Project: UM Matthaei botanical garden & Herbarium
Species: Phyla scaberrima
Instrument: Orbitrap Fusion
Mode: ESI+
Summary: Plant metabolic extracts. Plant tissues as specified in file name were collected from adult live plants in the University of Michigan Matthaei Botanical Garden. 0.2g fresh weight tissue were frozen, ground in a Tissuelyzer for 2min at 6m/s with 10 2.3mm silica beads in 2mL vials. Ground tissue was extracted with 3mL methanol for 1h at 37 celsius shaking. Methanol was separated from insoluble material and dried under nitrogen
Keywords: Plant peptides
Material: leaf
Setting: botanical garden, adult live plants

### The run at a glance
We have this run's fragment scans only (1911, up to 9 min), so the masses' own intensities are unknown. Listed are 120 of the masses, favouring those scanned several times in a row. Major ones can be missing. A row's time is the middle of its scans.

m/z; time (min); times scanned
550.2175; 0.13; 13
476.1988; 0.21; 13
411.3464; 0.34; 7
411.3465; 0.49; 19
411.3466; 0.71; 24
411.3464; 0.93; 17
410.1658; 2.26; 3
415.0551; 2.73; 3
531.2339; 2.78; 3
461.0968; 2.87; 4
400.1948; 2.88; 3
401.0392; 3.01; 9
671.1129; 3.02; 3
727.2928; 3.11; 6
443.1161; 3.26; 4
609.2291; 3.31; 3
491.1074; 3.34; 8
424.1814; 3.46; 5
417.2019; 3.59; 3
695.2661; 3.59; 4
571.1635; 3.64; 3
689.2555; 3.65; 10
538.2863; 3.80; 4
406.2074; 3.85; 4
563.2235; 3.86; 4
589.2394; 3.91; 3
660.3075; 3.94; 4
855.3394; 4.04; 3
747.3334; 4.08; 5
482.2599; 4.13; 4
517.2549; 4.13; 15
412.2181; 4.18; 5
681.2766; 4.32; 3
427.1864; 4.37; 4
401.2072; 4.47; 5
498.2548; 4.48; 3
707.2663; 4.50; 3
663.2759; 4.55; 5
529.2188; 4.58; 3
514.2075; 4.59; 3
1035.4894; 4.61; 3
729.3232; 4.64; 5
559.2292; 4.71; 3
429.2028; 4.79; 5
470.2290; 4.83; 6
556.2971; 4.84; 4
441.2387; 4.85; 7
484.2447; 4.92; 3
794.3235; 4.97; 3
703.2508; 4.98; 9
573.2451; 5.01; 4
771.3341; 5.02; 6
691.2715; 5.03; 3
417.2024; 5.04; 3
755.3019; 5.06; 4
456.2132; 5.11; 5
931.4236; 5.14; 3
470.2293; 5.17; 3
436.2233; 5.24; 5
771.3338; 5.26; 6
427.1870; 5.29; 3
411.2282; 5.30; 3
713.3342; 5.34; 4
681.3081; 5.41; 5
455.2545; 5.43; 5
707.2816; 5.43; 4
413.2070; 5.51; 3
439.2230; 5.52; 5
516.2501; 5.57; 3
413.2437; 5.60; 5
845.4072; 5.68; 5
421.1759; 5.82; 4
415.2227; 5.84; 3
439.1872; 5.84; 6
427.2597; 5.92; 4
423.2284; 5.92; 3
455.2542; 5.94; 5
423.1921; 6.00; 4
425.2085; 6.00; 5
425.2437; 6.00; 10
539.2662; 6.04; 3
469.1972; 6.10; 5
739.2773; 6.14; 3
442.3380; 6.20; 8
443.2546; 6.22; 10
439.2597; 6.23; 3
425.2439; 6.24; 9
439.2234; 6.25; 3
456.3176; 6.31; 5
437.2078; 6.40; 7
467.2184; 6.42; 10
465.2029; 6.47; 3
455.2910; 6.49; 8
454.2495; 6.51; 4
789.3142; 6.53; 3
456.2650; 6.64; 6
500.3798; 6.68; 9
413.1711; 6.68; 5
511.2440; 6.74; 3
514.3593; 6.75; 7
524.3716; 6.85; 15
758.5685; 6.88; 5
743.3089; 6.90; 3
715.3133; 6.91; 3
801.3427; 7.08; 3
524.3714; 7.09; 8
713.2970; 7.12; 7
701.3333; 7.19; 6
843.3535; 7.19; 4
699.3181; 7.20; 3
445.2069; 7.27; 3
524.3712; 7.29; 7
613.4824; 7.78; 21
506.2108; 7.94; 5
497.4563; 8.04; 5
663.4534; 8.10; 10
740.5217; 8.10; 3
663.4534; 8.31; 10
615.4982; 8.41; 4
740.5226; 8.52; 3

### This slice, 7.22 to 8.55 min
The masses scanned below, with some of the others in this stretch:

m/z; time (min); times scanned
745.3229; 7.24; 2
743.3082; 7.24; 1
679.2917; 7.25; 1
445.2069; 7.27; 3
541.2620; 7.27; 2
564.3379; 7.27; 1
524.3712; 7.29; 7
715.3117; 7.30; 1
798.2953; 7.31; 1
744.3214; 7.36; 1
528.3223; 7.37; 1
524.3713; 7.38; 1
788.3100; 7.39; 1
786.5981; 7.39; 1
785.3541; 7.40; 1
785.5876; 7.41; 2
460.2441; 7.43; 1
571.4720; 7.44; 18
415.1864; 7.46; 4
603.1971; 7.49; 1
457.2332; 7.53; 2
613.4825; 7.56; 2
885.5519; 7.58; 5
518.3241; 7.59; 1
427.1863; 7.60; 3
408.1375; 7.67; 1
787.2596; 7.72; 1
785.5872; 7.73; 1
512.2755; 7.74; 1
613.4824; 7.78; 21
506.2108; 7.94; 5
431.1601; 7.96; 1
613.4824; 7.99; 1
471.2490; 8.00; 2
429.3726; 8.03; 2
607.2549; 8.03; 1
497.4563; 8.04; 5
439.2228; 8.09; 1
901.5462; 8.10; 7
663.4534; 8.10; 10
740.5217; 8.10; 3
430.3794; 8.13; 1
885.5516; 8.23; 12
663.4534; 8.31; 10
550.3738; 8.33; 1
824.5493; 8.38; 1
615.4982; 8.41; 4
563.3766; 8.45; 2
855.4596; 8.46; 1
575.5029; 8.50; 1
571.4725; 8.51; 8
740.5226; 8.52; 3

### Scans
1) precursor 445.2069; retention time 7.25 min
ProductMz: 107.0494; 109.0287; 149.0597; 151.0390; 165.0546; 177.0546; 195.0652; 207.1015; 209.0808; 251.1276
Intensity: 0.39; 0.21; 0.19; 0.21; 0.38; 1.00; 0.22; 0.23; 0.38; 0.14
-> Ion formula C21H33O10+; adduct and structure open.
Peak assignments:
- 107.0494 C7H7O+
- 109.0287 C6H5O2+
- 149.0597 C9H9O2+
- 151.0390 C8H7O3+
- 165.0546 C9H9O3+
- 177.0546 C10H9O3+
- 195.0652 C10H11O4+
- 207.1015 C12H15O3+
- 209.0808 C11H13O4+
- 251.1276 C14H19O4+

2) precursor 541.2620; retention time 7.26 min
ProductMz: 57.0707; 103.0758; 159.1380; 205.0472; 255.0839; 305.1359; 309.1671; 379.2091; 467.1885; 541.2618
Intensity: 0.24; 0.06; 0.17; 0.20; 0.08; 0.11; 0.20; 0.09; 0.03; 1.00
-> Tentatively C=CC1C(OC2OC(CO)C(O)C(O)C2O)OC=C(C(=O)OC)C1CC(OCCCC)OCCCC or a related isomer (C25H42O11, [M+Na]+). Likely class: Prenol lipids.
Peak assignments:
- 57.0707 C4H9+
- 103.0758 C5H11O2+
- 159.1380 C9H19O2+
- 205.0472 C9H10NaO4+
- 255.0839 C10H16NaO6+
- 305.1359 C15H22NaO5+
- 309.1671 C15H26NaO5+
- 379.2091 C19H32NaO6+
- 467.1885 C21H32NaO10+ loss of C4H10O
- 541.2618 C25H42NaO11+ precursor

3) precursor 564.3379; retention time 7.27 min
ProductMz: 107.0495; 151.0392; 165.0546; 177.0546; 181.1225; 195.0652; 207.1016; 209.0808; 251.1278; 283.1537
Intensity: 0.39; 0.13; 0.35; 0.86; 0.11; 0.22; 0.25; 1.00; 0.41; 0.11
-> Likely formula C27H46O11 ([M+NH4]+, ion C27H50NO11+).
Peak assignments:
- 107.0495 C7H7O+
- 151.0392 C8H7O3+
- 165.0546 C9H9O3+
- 177.0546 C10H9O3+
- 181.1225 C11H17O2+
- 195.0652 C10H11O4+
- 207.1016 C12H15O3+
- 209.0808 C11H13O4+
- 251.1278 C14H19O4+
- 283.1537 C15H23O5+
Structure candidates for C27H46O11 [M+NH4]+, most likely first:
- C=CC1C(OC2OC(CO)C(O)C(O)C2O)OC=C(C(=O)OC)C1CC(OCCCC)OCCCCCC (in silico) (0.13)
- something else (0.87)

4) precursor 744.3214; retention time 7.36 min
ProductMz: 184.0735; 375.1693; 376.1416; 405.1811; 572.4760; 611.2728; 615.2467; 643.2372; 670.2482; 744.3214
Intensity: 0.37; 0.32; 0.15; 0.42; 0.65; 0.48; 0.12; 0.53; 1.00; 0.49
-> Not annotated.

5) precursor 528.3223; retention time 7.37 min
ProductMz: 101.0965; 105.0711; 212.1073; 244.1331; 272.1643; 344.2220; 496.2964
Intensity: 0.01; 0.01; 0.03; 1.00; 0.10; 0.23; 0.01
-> Formula candidates: C33H42N3O3+ 0.58. Top candidate: [M+H]+ of C33H41N3O3. Assuming C33H42N3O3+: fragment formulas: 344.2220 C21H30NO3+, 272.1643 C17H22NO2+, 244.1331 C15H18NO2+.

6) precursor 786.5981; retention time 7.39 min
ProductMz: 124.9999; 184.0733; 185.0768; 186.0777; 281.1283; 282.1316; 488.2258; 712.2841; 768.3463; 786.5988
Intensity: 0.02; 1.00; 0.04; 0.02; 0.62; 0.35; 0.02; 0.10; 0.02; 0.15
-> Fragments are those of a phosphatidylcholine. Mass fits PC 36:2, C44H84NO8P, as [M+H]+. Sum composition; the individual chains are not resolved.
Peak assignments:
- 184.0733 C5H15NO4P+
- 786.5988 C44H85NO8P+ precursor

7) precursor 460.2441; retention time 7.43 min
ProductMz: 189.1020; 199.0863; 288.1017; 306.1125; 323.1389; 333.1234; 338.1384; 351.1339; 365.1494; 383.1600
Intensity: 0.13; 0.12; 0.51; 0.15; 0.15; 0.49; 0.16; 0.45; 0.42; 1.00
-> Ion formula C24H34N3O6+; adduct and structure open. A better scan would help confirm this.

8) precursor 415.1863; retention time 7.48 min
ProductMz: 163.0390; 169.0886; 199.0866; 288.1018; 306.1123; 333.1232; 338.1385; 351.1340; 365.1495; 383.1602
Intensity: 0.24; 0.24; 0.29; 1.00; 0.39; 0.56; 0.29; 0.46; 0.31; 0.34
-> Likely formula C22H26N2O6 ([M+H]+, ion C22H27N2O6+).
Peak assignments:
- 163.0390 C9H7O3+
- 169.0886 C12H11N+•
- 199.0866 C12H11N2O+
- 288.1018 C19H14NO2+
- 306.1123 C19H16NO3+
- 333.1232 C20H17N2O3+
- 338.1385 C20H20NO4+ loss of C2H7NO2
- 351.1340 C20H19N2O4+
- 365.1495 C21H21N2O4+
- 383.1602 C21H23N2O5+ loss of CH4O

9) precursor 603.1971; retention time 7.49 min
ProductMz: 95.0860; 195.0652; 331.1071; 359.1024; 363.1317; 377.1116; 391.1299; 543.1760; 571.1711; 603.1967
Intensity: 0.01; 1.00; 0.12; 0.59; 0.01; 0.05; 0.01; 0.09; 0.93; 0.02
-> Best ion formula, uncertain: C35H32NaO8+. Another ion of the same compound would help confirm this.

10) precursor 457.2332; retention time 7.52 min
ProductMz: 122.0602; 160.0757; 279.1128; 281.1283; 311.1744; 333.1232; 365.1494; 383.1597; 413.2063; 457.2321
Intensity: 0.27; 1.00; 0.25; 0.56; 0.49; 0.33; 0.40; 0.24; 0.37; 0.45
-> Likely formula C25H32N2O6 ([M+H]+, ion C25H33N2O6+).
Peak assignments:
- 122.0602 C7H8NO+
- 160.0757 C10H10NO+
- 279.1128 C17H15N2O2+
- 281.1283 C17H17N2O2+
- 383.1597 C21H23N2O5+ loss of C4H10O
- 413.2063 C23H29N2O5+ loss of C2H4O
- 457.2321 C25H33N2O6+ precursor

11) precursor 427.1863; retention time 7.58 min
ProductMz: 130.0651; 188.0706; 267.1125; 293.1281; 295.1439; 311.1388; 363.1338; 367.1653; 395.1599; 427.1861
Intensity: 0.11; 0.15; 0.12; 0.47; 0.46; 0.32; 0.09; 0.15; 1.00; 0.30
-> Likely formula C23H26N2O6 ([M+H]+, ion C23H27N2O6+).
Peak assignments:
- 130.0651 C9H8N+
- 188.0706 C11H10NO2+
- 267.1125 C16H15N2O2+
- 293.1281 C18H17N2O2+
- 295.1439 C18H19N2O2+
- 311.1388 C18H19N2O3+
- 363.1338 C21H19N2O4+
- 367.1653 C21H23N2O4+ loss of C2H4O2
- 395.1599 C22H23N2O5+ loss of CH4O
- 427.1861 C23H27N2O6+ precursor
Structure candidates for C23H26N2O6 [M+H]+, most likely first:
- CC=C1CN2C(C(=O)O)Cc3c([nH]c4ccccc34)C2CC1C(C(=O)OC)C(=O)OC (in silico) (0.11)
- something else (0.89)

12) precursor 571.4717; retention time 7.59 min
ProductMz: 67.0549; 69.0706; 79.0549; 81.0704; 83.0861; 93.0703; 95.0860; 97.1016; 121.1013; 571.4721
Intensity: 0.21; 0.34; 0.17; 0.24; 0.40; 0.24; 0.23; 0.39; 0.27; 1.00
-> Best ion formula, uncertain: C37H63O4+.
Peak assignments:
- 67.0549 C5H7+
- 69.0706 C5H9+
- 79.0549 C6H7+
- 81.0704 C6H9+
- 83.0861 C6H11+
- 93.0703 C7H9+
- 95.0860 C7H11+
- 97.1016 C7H13+
- 121.1013 C9H13+
- 571.4721 C37H63O4+ precursor

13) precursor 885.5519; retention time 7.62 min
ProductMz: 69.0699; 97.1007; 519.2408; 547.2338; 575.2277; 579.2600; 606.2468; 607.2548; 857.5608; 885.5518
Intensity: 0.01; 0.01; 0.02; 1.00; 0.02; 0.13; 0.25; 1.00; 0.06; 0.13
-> Tentatively Pheophytin-b, C=Cc1c(C)c2cc3nc(c4c5[nH]c(cc6nc(cc1[nH]2)C(C=O)=C6CC)c(C)c5C(=O)C4C(=O)OC)C(CCC(=O)OCC=C(C)CCCC(C)CCCC(C)CCCC(C)C)C3C or a related isomer (C55H72N4O6, [M+H]+). Likely class: Tetrapyrroles and derivatives.
Peak assignments:
- 547.2338 C33H31N4O4+
- 579.2600 C34H35N4O5+
- 606.2468 C35H34N4O6+•
- 607.2548 C35H35N4O6+
- 885.5518 C55H73N4O6+ precursor

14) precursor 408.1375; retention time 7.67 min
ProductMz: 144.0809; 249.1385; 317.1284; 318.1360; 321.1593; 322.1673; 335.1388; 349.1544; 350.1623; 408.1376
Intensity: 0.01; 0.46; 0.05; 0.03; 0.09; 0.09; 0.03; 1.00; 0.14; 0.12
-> Formula candidates: C22H22N3O3S+ 0.89. Top candidate: [M+H]+ of C22H21N3O3S. Assuming C22H22N3O3S+: peaks explained: 349.1544 C21H21N2O3+, 321.1593 C20H21N2O2+, 317.1284 C20H17N2O2+, 249.1385 C17H17N2+.

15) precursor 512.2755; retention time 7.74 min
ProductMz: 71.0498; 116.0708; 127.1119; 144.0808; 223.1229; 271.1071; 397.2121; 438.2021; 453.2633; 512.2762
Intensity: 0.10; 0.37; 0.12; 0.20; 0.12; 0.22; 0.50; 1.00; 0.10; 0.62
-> Best ion formula, uncertain: C28H38N3O6+.
Peak assignments:
- 71.0498 C4H7O+
- 116.0708 C5H10NO2+
- 127.1119 C8H15O+
- 144.0808 C10H10N+
- 223.1229 C15H15N2+
- 271.1071 C15H15N2O3+
- 397.2121 C23H29N2O4+
- 438.2021 C24H28N3O5+ loss of C4H10O
- 512.2762 C28H38N3O6+ precursor

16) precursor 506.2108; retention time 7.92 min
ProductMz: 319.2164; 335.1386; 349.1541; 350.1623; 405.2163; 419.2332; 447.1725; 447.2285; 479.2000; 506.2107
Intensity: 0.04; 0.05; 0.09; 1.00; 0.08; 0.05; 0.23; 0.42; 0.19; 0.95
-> Neutral losses: HCN to 479.2000. Formula candidates: C28H32N3O4S+ 0.39.

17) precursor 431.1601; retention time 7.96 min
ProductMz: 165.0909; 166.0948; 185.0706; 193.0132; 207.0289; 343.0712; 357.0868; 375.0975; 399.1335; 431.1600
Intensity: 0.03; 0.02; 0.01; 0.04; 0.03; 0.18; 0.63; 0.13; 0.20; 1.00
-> Ion formula C25H23N2O5+; adduct and structure open. Likely class: Harmala alkaloids.
Peak assignments:
- 165.0909 C10H13O2+
- 193.0132 C9H5O5+
- 207.0289 C10H7O5+
- 343.0712 C20H11N2O4+ loss of C5H12O
- 357.0868 C21H13N2O4+ loss of C4H10O
- 375.0975 C21H15N2O5+ loss of C4H8
- 399.1335 C24H19N2O4+ loss of CH4O
- 431.1600 C25H23N2O5+ precursor

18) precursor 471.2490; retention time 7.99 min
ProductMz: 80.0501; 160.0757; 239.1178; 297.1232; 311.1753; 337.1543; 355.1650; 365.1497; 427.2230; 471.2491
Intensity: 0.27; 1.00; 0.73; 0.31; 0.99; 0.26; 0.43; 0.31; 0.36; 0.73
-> Likely formula C26H34N2O6 ([M+H]+, ion C26H35N2O6+).
Peak assignments:
- 80.0501 C5H6N+
- 160.0757 C10H10NO+
- 239.1178 C15H15N2O+
- 297.1232 C17H17N2O3+
- 311.1753 C19H23N2O2+
- 337.1543 C20H21N2O3+
- 355.1650 C20H23N2O4+
- 427.2230 C24H31N2O5+ loss of C2H4O
- 471.2491 C26H35N2O6+ precursor

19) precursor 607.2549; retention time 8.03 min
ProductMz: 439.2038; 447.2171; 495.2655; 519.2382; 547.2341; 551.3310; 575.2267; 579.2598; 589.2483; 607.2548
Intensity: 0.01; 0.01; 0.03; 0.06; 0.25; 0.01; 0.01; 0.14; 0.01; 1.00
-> Likely formula C35H34N4O6 ([M+H]+, ion C35H35N4O6+). Likely class: Tetrapyrroles and derivatives.
Peak assignments:
- 495.2655 C32H35N2O3+
- 519.2382 C32H31N4O3+ loss of C3H4O3
- 547.2341 C33H31N4O4+ loss of C2H4O2
- 579.2598 C34H35N4O5+ loss of CO
- 607.2548 C35H35N4O6+ precursor
Structure candidates for C35H34N4O6 [M+H]+, most likely first:
- C=Cc1c(C)c2cc3nc(cc4[nH]c(cc5nc(cc1[nH]2)C(C)=C5CCC(=O)O)c(C)c4C=CC(=O)O)C(CCC(=O)O)=C3C (0.45)
- something else (0.55)

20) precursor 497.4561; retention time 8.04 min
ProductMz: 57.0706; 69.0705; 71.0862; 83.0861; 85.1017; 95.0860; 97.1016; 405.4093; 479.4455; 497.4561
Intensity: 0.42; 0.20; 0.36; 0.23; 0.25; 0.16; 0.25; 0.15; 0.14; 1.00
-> Ion formula C31H61O4+; adduct and structure open.
Peak assignments:
- 57.0706 C4H9+
- 69.0705 C5H9+
- 71.0862 C5H11+
- 83.0861 C6H11+
- 85.1017 C6H13+
- 95.0860 C7H11+
- 97.1016 C7H13+
- 405.4093 C28H53O+ loss of C3H8O3
- 479.4455 C31H59O3+ loss of H2O
- 497.4561 C31H61O4+ precursor

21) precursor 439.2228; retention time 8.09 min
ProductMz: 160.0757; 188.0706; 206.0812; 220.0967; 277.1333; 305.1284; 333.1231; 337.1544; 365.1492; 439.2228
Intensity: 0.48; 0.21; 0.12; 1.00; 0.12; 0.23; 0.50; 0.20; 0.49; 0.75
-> Likely formula C25H30N2O5 ([M+H]+, ion C25H31N2O5+).
Peak assignments:
- 160.0757 C10H10NO+
- 188.0706 C11H10NO2+
- 206.0812 C11H12NO3+
- 220.0967 C12H14NO3+
- 277.1333 C18H17N2O+
- 305.1284 C19H17N2O2+
- 337.1544 C20H21N2O3+
- 365.1492 C21H21N2O4+ loss of C4H10O
- 439.2228 C25H31N2O5+ precursor

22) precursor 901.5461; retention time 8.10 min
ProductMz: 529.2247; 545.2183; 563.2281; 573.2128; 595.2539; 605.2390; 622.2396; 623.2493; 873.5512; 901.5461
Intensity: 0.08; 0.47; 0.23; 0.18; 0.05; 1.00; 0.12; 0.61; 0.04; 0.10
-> Best ion formula, uncertain: C55H73N4O7+.
Peak assignments:
- 529.2247 C33H29N4O3+
- 545.2183 C33H29N4O4+
- 563.2281 C33H31N4O5+
- 573.2128 C34H29N4O5+
- 595.2539 C34H35N4O6+
- 605.2390 C35H33N4O6+
- 623.2493 C35H35N4O7+
- 873.5512 C54H73N4O6+ loss of CO
- 901.5461 C55H73N4O7+ precursor
Structure candidates for C55H72N4O7 [M+H]+, most likely first:
- C=Cc1c(C)c2cc3nc(c4c5[nH]c(cc6nc(cc1[nH]2)C(C=O)=C6CC)c(C)c5C(=O)C4(O)C(=O)OC)C(CCC(=O)OCC=C(C)CCCC(C)CCCC(C)CCCC(C)C)C3C (0.43)
- something else (0.57)

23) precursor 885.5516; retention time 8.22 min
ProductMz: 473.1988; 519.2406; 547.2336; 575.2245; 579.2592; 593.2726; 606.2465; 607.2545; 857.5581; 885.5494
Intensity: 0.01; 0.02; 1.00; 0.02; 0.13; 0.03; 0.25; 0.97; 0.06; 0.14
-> Tentatively Pheophytin-b, C=Cc1c(C)c2cc3nc(c4c5[nH]c(cc6nc(cc1[nH]2)C(C=O)=C6CC)c(C)c5C(=O)C4C(=O)OC)C(CCC(=O)OCC=C(C)CCCC(C)CCCC(C)CCCC(C)C)C3C or a related isomer (C55H72N4O6, [M+H]+). Likely class: Tetrapyrroles and derivatives.
Peak assignments:
- 547.2336 C33H31N4O4+
- 579.2592 C34H35N4O5+
- 606.2465 C35H34N4O6+•
- 607.2545 C35H35N4O6+
- 857.5581 C54H73N4O5+ loss of CO
- 885.5494 C55H73N4O6+ precursor

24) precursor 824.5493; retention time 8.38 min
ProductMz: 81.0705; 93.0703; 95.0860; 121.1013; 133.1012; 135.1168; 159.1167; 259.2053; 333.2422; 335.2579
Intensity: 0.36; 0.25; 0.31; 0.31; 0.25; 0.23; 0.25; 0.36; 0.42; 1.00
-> By mass alone: 159.1167 C12H15+, 135.1168 C10H15+, 133.1012 C10H13+, 121.1013 C9H13+, 95.0860 C7H11+, 93.0703 C7H9+.

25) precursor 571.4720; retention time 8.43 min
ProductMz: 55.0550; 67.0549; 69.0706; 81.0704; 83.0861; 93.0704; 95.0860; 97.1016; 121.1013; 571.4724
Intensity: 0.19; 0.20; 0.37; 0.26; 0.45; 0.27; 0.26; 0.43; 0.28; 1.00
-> Best ion formula, uncertain: C37H63O4+.
Peak assignments:
- 55.0550 C4H7+
- 67.0549 C5H7+
- 69.0706 C5H9+
- 81.0704 C6H9+
- 83.0861 C6H11+
- 93.0704 C7H9+
- 95.0860 C7H11+
- 97.1016 C7H13+
- 121.1013 C9H13+
- 571.4724 C37H63O4+ precursor

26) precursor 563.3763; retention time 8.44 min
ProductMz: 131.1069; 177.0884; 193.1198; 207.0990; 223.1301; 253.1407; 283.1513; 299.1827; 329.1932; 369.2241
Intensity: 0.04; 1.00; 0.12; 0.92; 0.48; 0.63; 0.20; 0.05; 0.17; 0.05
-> Formula candidates: C27H56NaO10+ 0.63. Top candidate: [M+Na]+ of C27H56O10. Assuming C27H56NaO10+: assigned product ions: 329.1932 C15H30NaO6+, 299.1827 C14H28NaO5+.

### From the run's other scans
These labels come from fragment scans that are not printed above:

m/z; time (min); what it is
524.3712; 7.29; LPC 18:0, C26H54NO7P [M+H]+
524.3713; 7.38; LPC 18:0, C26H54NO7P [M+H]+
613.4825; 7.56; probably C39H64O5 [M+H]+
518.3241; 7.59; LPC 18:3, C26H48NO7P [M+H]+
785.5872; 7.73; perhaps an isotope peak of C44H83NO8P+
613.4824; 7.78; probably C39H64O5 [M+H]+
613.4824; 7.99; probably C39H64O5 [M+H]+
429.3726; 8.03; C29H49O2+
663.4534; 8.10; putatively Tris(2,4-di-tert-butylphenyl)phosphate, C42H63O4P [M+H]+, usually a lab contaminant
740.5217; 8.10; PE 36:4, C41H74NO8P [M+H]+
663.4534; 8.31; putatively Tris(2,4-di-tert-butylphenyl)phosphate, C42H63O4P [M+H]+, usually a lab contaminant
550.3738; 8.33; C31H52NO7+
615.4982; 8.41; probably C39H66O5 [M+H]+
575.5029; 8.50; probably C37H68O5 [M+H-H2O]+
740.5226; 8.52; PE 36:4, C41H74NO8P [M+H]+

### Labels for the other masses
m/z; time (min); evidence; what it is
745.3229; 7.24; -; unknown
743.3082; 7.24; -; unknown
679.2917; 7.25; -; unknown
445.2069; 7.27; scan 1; C21H33O10+
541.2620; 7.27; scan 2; tentatively C=CC1C(OC2OC(CO)C(O)C(O)C2O)OC=C(C(=O)OC)C1CC(OCCCC)OCCCC or an isomer, C25H42O11 [M+Na]+
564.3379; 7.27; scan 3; probably C27H46O11 [M+NH4]+
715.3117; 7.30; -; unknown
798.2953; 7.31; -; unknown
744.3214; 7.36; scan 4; unknown
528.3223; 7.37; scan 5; unknown
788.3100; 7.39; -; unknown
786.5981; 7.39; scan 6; PC 36:2, C44H84NO8P [M+H]+
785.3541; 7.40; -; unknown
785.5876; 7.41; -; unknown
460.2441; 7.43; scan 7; probably C24H34N3O6+
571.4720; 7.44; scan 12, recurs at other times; tentatively C37H63O4+ (perhaps background, or a peak's tail)
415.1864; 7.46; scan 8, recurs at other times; probably C22H26N2O6 [M+H]+ (perhaps background, or a peak's tail)
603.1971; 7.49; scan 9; tentatively C35H32NaO8+
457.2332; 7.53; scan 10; probably C25H32N2O6 [M+H]+
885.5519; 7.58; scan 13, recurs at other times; tentatively Pheophytin-b or an isomer, C55H72N4O6 [M+H]+ (perhaps background, or a peak's tail)
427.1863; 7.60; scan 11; probably C23H26N2O6 [M+H]+
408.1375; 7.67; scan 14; unknown
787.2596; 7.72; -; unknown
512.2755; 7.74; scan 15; tentatively C28H38N3O6+
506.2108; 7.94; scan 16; unknown
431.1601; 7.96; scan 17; C25H23N2O5+
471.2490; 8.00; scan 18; probably C26H34N2O6 [M+H]+
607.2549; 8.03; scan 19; probably C35H34N4O6 [M+H]+
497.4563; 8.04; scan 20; C31H61O4+
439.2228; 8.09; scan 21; probably C25H30N2O5 [M+H]+
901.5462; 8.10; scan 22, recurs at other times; tentatively C55H73N4O7+ (perhaps background, or a peak's tail)
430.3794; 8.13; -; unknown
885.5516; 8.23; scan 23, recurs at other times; tentatively Pheophytin-b or an isomer, C55H72N4O6 [M+H]+ (perhaps background, or a peak's tail)
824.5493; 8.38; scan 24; unknown
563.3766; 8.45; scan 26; unknown
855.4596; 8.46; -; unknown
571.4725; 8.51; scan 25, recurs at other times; tentatively C37H63O4+ (perhaps background, or a peak's tail)